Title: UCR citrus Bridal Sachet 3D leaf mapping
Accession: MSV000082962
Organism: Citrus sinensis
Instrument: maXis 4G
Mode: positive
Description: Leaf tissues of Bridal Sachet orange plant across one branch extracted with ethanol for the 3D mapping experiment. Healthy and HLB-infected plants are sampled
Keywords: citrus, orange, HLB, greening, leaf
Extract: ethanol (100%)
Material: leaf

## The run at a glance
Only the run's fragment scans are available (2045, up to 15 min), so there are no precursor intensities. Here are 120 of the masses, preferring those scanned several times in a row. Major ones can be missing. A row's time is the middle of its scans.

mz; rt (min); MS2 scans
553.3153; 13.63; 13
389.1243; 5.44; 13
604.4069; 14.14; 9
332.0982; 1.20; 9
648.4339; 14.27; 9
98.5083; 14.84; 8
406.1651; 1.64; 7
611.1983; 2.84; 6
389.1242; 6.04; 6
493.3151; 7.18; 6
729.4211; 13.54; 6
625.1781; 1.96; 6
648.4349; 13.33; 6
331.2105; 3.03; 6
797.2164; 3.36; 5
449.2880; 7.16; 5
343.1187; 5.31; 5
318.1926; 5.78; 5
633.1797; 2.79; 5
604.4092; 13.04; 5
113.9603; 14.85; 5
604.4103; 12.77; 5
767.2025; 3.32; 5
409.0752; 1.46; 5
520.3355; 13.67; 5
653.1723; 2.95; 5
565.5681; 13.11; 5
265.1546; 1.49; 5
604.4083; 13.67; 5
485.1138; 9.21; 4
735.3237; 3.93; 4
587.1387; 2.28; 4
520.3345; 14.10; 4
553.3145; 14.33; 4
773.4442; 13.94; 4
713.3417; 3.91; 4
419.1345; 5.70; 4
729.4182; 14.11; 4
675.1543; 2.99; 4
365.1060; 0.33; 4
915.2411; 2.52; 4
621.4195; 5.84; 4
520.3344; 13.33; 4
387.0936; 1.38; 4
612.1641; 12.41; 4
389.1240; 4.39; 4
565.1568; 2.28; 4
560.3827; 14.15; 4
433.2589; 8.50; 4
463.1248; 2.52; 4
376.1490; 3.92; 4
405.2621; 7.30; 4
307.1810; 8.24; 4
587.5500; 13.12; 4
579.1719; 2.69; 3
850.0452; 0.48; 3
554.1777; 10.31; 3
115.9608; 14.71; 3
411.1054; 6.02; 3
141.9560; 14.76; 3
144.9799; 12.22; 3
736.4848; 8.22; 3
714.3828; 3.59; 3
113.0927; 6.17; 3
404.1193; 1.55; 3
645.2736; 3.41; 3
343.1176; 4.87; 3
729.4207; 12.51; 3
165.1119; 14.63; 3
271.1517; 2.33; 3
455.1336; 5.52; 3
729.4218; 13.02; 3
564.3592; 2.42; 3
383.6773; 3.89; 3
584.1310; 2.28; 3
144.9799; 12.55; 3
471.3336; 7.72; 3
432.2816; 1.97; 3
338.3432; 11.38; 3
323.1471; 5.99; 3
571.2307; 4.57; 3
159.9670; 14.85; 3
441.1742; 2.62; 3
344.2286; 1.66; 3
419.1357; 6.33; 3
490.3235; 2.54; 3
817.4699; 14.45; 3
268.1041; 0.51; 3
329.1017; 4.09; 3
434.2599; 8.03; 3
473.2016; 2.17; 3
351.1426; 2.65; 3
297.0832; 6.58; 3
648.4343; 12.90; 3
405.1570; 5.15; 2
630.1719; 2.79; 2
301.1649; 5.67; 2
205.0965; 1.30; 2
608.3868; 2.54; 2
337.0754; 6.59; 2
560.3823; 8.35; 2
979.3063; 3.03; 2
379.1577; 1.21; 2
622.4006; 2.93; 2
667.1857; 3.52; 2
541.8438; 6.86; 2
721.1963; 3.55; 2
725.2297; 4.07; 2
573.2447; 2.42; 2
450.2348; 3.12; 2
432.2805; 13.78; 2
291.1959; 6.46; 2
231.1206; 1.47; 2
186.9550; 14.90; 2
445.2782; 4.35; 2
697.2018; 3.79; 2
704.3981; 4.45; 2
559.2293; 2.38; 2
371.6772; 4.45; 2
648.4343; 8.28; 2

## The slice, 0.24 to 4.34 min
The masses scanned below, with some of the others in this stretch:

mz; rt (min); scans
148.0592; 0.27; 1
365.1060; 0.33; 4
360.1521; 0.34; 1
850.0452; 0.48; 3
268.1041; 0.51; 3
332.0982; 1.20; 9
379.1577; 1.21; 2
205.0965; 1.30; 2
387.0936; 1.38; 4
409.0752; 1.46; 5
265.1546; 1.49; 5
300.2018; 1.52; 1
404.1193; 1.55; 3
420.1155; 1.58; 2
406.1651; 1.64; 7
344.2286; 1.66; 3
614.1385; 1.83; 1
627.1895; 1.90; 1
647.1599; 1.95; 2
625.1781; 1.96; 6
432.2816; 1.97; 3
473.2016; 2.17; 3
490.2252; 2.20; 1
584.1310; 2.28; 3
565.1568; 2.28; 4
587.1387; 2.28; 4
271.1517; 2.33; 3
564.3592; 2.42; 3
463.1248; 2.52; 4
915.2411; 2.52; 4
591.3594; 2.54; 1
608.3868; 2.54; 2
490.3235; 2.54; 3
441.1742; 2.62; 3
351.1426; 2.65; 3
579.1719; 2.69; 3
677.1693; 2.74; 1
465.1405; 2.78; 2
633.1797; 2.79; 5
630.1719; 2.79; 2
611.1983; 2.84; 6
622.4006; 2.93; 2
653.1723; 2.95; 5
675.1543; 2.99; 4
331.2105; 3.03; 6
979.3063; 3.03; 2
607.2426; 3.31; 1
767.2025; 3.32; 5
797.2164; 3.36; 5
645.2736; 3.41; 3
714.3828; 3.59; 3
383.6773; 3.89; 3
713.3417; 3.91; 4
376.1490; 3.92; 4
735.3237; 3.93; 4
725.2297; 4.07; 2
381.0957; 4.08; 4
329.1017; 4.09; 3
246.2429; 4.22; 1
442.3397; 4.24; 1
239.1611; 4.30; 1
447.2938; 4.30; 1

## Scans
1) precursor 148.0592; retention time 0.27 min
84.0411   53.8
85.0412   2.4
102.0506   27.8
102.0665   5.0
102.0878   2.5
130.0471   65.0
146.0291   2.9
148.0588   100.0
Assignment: Composition C5H10NO4+; not identified further. A better scan would help confirm this.

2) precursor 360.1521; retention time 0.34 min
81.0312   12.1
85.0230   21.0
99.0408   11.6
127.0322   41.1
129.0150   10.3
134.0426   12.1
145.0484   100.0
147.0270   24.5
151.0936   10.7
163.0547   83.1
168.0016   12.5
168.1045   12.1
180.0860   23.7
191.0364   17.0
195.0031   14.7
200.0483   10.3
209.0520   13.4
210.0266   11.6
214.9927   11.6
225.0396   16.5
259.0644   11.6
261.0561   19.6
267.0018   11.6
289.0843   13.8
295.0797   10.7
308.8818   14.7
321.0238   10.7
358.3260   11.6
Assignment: Composition C12H26NO11+; not identified further. A better scan would help confirm this. Some main peaks are unassigned, so the spectrum may be mixed.

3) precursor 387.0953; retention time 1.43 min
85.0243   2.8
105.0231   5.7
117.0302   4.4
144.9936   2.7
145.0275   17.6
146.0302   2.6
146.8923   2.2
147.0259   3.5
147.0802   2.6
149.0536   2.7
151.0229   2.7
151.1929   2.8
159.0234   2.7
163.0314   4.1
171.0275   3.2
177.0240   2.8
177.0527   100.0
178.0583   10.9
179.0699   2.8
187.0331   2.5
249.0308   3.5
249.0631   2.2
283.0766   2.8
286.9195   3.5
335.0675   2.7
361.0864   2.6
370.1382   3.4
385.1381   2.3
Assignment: C16H19O11+; most likely C16H18O11 as [M+H]+. No structure assigned. A better scan would help confirm this.
Possible structures for C16H18O11 [M+H]+ (probability): 0.26 O-Feruloylgalactaric acid, COc1cc(C=CC(=O)OC(C(=O)O)C(O)C(O)C(O)C(=O)O)ccc1O | 0.74 none of these
Assigned peaks: 145.0275: C9H5O2+ | 177.0527: C10H9O3+

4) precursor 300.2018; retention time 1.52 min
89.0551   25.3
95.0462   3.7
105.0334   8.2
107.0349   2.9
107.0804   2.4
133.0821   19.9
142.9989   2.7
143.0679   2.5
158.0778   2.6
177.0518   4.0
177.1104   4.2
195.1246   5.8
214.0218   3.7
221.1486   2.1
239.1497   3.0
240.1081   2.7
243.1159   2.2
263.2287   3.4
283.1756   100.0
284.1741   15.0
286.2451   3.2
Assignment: Ion formula probably C12H30NO7+. This ion alone may not settle the call.
Assigned peaks: 105.0334: C7H5O+ | 283.1756: C12H27O7+

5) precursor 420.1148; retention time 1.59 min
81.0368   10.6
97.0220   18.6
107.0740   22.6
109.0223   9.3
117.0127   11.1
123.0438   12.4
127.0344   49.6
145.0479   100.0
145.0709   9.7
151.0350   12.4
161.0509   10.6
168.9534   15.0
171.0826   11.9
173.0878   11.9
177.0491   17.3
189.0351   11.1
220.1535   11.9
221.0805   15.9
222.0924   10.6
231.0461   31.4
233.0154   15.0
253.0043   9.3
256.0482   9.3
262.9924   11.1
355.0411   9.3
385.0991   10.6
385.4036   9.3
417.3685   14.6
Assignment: Ion formula probably C16H22NO12+. A better scan would help confirm this.

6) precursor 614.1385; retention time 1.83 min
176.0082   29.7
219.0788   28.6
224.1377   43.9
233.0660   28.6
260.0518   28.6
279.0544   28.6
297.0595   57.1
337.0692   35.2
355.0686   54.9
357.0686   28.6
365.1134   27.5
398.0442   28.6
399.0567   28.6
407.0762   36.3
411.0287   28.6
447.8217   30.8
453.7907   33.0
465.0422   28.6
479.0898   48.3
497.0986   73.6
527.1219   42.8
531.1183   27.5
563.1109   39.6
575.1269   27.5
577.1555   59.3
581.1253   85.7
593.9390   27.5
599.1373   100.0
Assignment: Unassigned.

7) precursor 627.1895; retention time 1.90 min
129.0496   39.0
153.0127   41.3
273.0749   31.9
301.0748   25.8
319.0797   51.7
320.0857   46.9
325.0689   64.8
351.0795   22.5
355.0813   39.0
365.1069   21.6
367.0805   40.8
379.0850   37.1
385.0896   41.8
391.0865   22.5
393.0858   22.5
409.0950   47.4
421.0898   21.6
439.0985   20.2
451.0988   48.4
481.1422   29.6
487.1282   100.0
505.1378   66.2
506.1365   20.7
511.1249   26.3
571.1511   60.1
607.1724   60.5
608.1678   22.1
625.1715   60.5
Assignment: C28H35O16+; most likely C28H34O16 as [M+H]+. No structure assigned. Class: Flavonoids. A better scan would help confirm this.
Possible structures for C28H34O16 [M+H]+ (probability): 0.18 COc1cc(C2Oc3cc(O)cc(O)c3C(=O)C2OC2OC(COC3OC(C)C(O)C(O)C3O)C(O)C(O)C2O)ccc1O | 0.08 COc1ccc(C2Oc3cc(OC4OC(CO)C(O)C(O)C4OC4OC(C)C(O)C(O)C4O)cc(O)c3C(=O)C2O)cc1O | 0.74 none of these
Assigned peaks: 273.0749: C15H13O5+ | 301.0748: C9H17O11+ | 319.0797: C16H15O7+ | 325.0689: C18H13O6+ | 355.0813: C19H15O7+ | 365.1069: C14H21O11+ | 379.0850: C14H19O12+ | 385.0896: C20H17O8+ | 391.0865: C15H19O12+ | 393.0858: C11H21O15+ | 409.0950: C15H21O13+ | 487.1282: C17H27O16+

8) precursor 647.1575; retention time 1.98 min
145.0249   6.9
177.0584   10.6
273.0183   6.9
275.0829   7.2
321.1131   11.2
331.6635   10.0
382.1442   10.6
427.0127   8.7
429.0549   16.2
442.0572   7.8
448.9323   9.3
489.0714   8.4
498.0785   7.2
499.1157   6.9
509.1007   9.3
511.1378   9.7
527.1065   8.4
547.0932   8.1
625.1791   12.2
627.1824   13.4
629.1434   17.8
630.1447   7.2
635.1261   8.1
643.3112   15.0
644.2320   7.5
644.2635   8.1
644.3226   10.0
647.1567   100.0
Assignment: Ion formula probably C28H32NaO16+.

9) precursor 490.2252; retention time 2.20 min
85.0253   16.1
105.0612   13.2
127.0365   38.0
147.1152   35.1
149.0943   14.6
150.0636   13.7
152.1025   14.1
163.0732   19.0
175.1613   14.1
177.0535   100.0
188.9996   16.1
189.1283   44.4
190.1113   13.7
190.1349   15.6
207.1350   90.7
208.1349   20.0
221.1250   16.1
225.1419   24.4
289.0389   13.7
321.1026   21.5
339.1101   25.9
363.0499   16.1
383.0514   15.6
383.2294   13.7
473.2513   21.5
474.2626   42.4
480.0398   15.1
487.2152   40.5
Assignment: Ion formula probably C22H36NO11+. A better scan would help confirm this. Some main peaks are unassigned, so the spectrum may be mixed.

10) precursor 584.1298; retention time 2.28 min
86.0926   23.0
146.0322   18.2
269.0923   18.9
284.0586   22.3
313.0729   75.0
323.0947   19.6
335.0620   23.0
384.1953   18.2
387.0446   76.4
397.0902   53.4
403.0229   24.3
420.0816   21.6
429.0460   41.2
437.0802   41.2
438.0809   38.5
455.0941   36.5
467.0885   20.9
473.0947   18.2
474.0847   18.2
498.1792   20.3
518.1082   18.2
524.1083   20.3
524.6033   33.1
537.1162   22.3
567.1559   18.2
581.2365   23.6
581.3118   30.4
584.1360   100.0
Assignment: Precursor loses C2H4O2 to 524.1083.

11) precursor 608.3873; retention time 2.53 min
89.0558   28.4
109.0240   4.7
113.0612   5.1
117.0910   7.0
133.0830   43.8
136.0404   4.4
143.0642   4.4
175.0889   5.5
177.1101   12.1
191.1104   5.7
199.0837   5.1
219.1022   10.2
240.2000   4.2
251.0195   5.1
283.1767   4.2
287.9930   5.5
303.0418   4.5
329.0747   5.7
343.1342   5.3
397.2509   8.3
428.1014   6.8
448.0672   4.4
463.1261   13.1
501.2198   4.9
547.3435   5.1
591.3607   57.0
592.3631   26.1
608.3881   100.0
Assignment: Likely HO-PEG13-OH, OCCOCCOCCOCCOCCOCCOCCOCCOCCOCCOCCOCCOCCO (C26H54O14, [M+NH4]+).

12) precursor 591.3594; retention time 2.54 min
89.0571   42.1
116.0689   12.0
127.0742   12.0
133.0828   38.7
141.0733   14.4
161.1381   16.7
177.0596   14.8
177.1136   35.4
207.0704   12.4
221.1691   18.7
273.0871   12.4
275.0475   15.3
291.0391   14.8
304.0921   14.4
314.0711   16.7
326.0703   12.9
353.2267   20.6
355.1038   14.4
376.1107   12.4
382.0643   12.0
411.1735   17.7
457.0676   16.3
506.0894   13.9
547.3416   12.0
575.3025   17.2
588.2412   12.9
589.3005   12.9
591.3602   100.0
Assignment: Comes out with scan 11, and the two masses fit one molecule, C26H54O14, as [M+NH4]+ there and [M+H]+ here. That would make the ion C26H55O14+.

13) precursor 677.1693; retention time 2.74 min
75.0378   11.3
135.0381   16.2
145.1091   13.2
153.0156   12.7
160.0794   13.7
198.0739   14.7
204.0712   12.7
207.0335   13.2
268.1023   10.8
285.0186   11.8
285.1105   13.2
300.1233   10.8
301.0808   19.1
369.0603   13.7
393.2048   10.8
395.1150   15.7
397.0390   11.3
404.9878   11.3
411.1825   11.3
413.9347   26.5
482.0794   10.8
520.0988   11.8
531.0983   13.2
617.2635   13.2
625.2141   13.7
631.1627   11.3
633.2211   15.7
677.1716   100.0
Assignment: C29H34NaO17+; most likely C29H34O17 as [M+Na]+. No structure assigned. This ion alone may not settle the call.
Assigned peaks: 153.0156: C5H6NaO4+ | 301.0808: C18H14NaO3+ | 404.9878: C11H10NaO15+ | 631.1627: C28H32NaO15+ | 677.1716: C29H34NaO17+ (precursor)

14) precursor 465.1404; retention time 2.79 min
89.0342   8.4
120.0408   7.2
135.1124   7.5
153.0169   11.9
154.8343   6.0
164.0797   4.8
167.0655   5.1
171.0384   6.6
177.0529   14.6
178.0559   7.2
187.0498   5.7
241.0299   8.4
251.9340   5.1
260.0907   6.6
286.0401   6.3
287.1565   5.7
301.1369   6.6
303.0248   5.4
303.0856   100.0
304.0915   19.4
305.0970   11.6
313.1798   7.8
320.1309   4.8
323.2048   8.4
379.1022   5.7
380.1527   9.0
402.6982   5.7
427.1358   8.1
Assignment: Ion formula probably C22H25O11+. Possibly formed in the source.
Assigned peaks: 153.0169: C7H5O4+ | 177.0529: C10H9O3+ | 303.0856: C16H15O6+ | 379.1022: C18H19O9+

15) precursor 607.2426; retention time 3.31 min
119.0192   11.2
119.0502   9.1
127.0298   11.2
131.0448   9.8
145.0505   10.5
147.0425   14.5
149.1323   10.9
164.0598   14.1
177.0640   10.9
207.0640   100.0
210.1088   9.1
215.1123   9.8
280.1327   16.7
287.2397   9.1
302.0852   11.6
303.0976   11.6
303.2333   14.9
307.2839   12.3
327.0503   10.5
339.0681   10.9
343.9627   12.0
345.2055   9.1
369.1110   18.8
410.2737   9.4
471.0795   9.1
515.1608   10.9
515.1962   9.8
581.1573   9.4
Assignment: C30H39O13+; most likely C30H38O13 as [M+H]+. No structure assigned. A better scan would help confirm this.
Assigned peaks: 119.0502: C8H7O+ | 145.0505: C6H9O4+ | 147.0425: C9H7O2+ | 149.1323: C11H17+ | 207.0640: C11H11O4+ | 303.0976: C20H15O3+ | 303.2333: C20H31O2+ | 327.0503: C17H11O7+ | 339.0681: C15H15O9+ | 345.2055: C21H29O4+

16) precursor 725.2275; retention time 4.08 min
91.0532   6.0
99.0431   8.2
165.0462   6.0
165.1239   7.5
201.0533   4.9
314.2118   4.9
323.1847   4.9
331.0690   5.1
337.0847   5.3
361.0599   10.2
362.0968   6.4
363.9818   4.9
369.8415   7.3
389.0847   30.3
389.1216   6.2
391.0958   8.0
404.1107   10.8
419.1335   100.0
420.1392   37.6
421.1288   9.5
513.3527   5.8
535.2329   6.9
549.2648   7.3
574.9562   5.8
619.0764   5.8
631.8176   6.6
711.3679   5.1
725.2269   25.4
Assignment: Ion formula probably C33H41O18+.
Possible structures for C33H40O18 [M+H]+ (probability): 0.14 Natsudaidain 3-(4-O-3-hydroxy-3-methylglutaroylglucoside), COc1ccc(-c2oc3c(OC)c(OC)c(OC)c(OC)c3c(=O)c2OC2OC(CO)C(OC(=O)CC(C)(O)CC(=O)O)C(O)C2O)cc1OC | 0.06 COc1ccc(-c2oc3c(OC)c(OC)c(OC)c(OC)c3c(=O)c2OC2OC(COC(=O)CC(C)(O)CC(=O)O)C(O)C(O)C2O)cc1OC | 0.80 none of these
Assigned peaks: 91.0532: C7H7+ | 99.0431: C5H7O2+ | 201.0533: C12H9O3+ | 323.1847: C18H27O5+ | 337.0847: C23H13O3+ | 389.0847: C19H17O9+ | 389.1216: C20H21O8+ | 391.0958: C26H15O4+ | 419.1335: C21H23O9+ | 725.2269: C33H41O18+ (precursor)

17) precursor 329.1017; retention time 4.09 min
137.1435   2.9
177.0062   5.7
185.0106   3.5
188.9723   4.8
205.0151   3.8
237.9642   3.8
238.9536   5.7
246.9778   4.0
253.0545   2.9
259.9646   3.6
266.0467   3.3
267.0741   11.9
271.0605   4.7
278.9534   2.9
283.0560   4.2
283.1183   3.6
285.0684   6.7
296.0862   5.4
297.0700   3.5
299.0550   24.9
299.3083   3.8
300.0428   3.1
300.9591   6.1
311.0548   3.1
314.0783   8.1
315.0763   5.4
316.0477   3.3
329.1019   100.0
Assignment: Composition C18H17O6+; not identified further.

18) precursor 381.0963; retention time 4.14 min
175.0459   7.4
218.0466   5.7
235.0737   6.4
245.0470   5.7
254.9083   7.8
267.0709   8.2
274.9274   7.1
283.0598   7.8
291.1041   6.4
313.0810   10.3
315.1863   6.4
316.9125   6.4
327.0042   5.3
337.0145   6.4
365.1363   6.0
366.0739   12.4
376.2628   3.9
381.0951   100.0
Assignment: Ion formula probably C19H18NaO7+. A better scan would help confirm this.

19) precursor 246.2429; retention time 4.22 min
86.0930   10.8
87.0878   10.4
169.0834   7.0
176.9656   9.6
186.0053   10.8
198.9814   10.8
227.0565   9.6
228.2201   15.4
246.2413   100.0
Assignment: Ion formula probably C14H32NO2+. A better scan would help confirm this.

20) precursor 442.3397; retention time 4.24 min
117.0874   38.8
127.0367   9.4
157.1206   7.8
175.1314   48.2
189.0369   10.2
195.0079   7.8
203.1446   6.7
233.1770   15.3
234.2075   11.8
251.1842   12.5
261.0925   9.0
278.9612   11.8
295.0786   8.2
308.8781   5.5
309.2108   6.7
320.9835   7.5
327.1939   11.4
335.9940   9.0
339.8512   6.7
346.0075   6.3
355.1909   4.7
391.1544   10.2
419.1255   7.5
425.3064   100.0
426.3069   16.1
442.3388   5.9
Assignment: [M+NH4]+ of C21H44O8; a weak lead is PPG (7), CC(O)COC(C)COC(C)COC(C)COC(C)COC(C)COC(C)CO or something close to it. Class: Organooxygen compounds.
Possible structures for C21H44O8 [M+NH4]+ (probability): 0.22 PPG (7), CC(O)COC(C)COC(C)COC(C)COC(C)COC(C)COC(C)CO | 0.10 OCCCOCCCOCCCOCCCOCCCOCCCOCCCO | 0.05 CC(O)COCC(C)OCC(C)OCC(C)OCC(C)OCC(C)OCC(C)O | 0.63 none of these
Assigned peaks: 157.1206: C9H17O2+ | 175.1314: C9H19O3+ | 234.2075: C12H28NO3+ | 251.1842: C12H27O5+ | 425.3064: C21H45O8+ | 442.3388: C21H48NO8+ (precursor)

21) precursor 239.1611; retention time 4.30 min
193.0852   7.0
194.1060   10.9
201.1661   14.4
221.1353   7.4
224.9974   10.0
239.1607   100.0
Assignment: Composition C12H24NaO3+; not identified further. This ion alone may not settle the call.

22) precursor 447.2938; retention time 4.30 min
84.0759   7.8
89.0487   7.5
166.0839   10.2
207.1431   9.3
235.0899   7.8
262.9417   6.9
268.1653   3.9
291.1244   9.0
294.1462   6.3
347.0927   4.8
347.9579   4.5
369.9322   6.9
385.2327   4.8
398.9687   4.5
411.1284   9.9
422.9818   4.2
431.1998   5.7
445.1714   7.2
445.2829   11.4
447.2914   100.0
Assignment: Comes out with scan 20, and the two masses fit one molecule, C21H44O8, as [M+NH4]+ there and [M+Na]+ here. The ion is then C21H44NaO8+.

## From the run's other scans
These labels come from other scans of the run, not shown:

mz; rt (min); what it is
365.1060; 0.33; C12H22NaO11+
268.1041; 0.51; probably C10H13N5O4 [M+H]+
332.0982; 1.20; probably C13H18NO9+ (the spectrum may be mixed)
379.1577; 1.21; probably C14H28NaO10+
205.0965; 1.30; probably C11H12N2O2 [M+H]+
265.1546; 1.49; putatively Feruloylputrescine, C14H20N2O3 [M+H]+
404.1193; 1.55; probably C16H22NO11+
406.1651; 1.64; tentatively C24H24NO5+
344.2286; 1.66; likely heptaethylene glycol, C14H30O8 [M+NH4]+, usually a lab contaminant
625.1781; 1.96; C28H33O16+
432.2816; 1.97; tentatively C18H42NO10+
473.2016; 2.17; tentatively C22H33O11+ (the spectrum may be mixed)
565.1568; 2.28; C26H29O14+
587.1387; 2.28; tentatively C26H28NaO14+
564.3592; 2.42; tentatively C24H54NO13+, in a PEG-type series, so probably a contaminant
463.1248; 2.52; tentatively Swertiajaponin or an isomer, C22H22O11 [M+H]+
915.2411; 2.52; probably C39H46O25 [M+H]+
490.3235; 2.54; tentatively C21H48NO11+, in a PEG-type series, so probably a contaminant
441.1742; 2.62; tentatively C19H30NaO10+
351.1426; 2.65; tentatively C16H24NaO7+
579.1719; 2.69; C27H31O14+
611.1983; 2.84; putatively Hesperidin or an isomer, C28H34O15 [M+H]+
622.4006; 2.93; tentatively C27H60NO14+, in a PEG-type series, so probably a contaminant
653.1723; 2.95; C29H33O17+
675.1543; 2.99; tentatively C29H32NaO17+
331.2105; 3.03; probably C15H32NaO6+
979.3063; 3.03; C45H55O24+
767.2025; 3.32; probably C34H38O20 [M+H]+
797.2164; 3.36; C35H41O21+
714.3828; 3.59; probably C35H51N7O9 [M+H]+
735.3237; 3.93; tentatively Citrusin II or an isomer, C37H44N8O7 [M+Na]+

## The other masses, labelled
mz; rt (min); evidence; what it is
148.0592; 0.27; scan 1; probably C5H10NO4+
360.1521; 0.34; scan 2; probably C12H26NO11+ (the spectrum may be mixed)
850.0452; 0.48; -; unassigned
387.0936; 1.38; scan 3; probably C16H18O11 [M+H]+
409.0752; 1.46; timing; probably [M+Na]+ of the molecule that gives 387.0936 (C16H18O11)
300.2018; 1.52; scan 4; tentatively C12H30NO7+
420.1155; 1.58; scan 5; tentatively C16H22NO12+
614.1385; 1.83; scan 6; unassigned
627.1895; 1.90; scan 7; probably C28H34O16 [M+H]+
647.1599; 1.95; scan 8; tentatively C28H32NaO16+
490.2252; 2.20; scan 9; tentatively C22H36NO11+ (the spectrum may be mixed)
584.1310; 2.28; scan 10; unassigned
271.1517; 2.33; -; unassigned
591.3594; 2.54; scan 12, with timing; probably [M+H]+ of the molecule that gives 608.3868 (likely HO-PEG13-OH), usually a lab contaminant
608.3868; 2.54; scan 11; likely HO-PEG13-OH, C26H54O14 [M+NH4]+, usually a lab contaminant
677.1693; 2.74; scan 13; probably C29H34O17 [M+Na]+
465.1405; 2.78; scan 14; tentatively C22H25O11+
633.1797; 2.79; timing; probably [M+Na]+ of the molecule that gives 611.1983 (putatively Hesperidin or an isomer)
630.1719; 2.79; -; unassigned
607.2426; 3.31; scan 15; probably C30H38O13 [M+H]+
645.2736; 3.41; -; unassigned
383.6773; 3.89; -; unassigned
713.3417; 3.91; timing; probably [M+H]+ of the molecule that gives 735.3237 (tentatively Citrusin II or an isomer)
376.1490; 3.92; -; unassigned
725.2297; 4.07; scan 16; tentatively C33H41O18+
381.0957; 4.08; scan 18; tentatively C19H18NaO7+
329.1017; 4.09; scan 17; probably C18H17O6+
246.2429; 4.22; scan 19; tentatively C14H32NO2+
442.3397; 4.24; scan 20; tentatively PPG (7) or an isomer, C21H44O8 [M+NH4]+, usually a lab contaminant
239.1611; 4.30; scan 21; probably C12H24NaO3+
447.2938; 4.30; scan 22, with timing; probably [M+Na]+ of the molecule that gives 442.3397 (tentatively PPG (7) or an isomer), usually a lab contaminant

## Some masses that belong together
- At 1.38 min, 2 masses probably come from one molecule, C16H18O11: 387.0936 [M+H]+ and 409.0752 [M+Na]+.
- At 2.54 min, 2 masses probably come from one molecule, likely HO-PEG13-OH (C26H54O14), usually a lab contaminant: 608.3868 [M+NH4]+ and 591.3594 [M+H]+.
- At 2.84 min, 2 masses probably come from one molecule, putatively Hesperidin or an isomer (C28H34O15): 611.1983 [M+H]+ and 633.1797 [M+Na]+.
- At 3.93 min, 2 masses probably come from one molecule, tentatively Citrusin II or an isomer (C37H44N8O7): 735.3237 [M+Na]+ and 713.3417 [M+H]+.
- At 4.24 min, 2 masses probably come from one molecule, tentatively PPG (7) or an isomer (C21H44O8), usually a lab contaminant: 442.3397 [M+NH4]+ and 447.2938 [M+Na]+.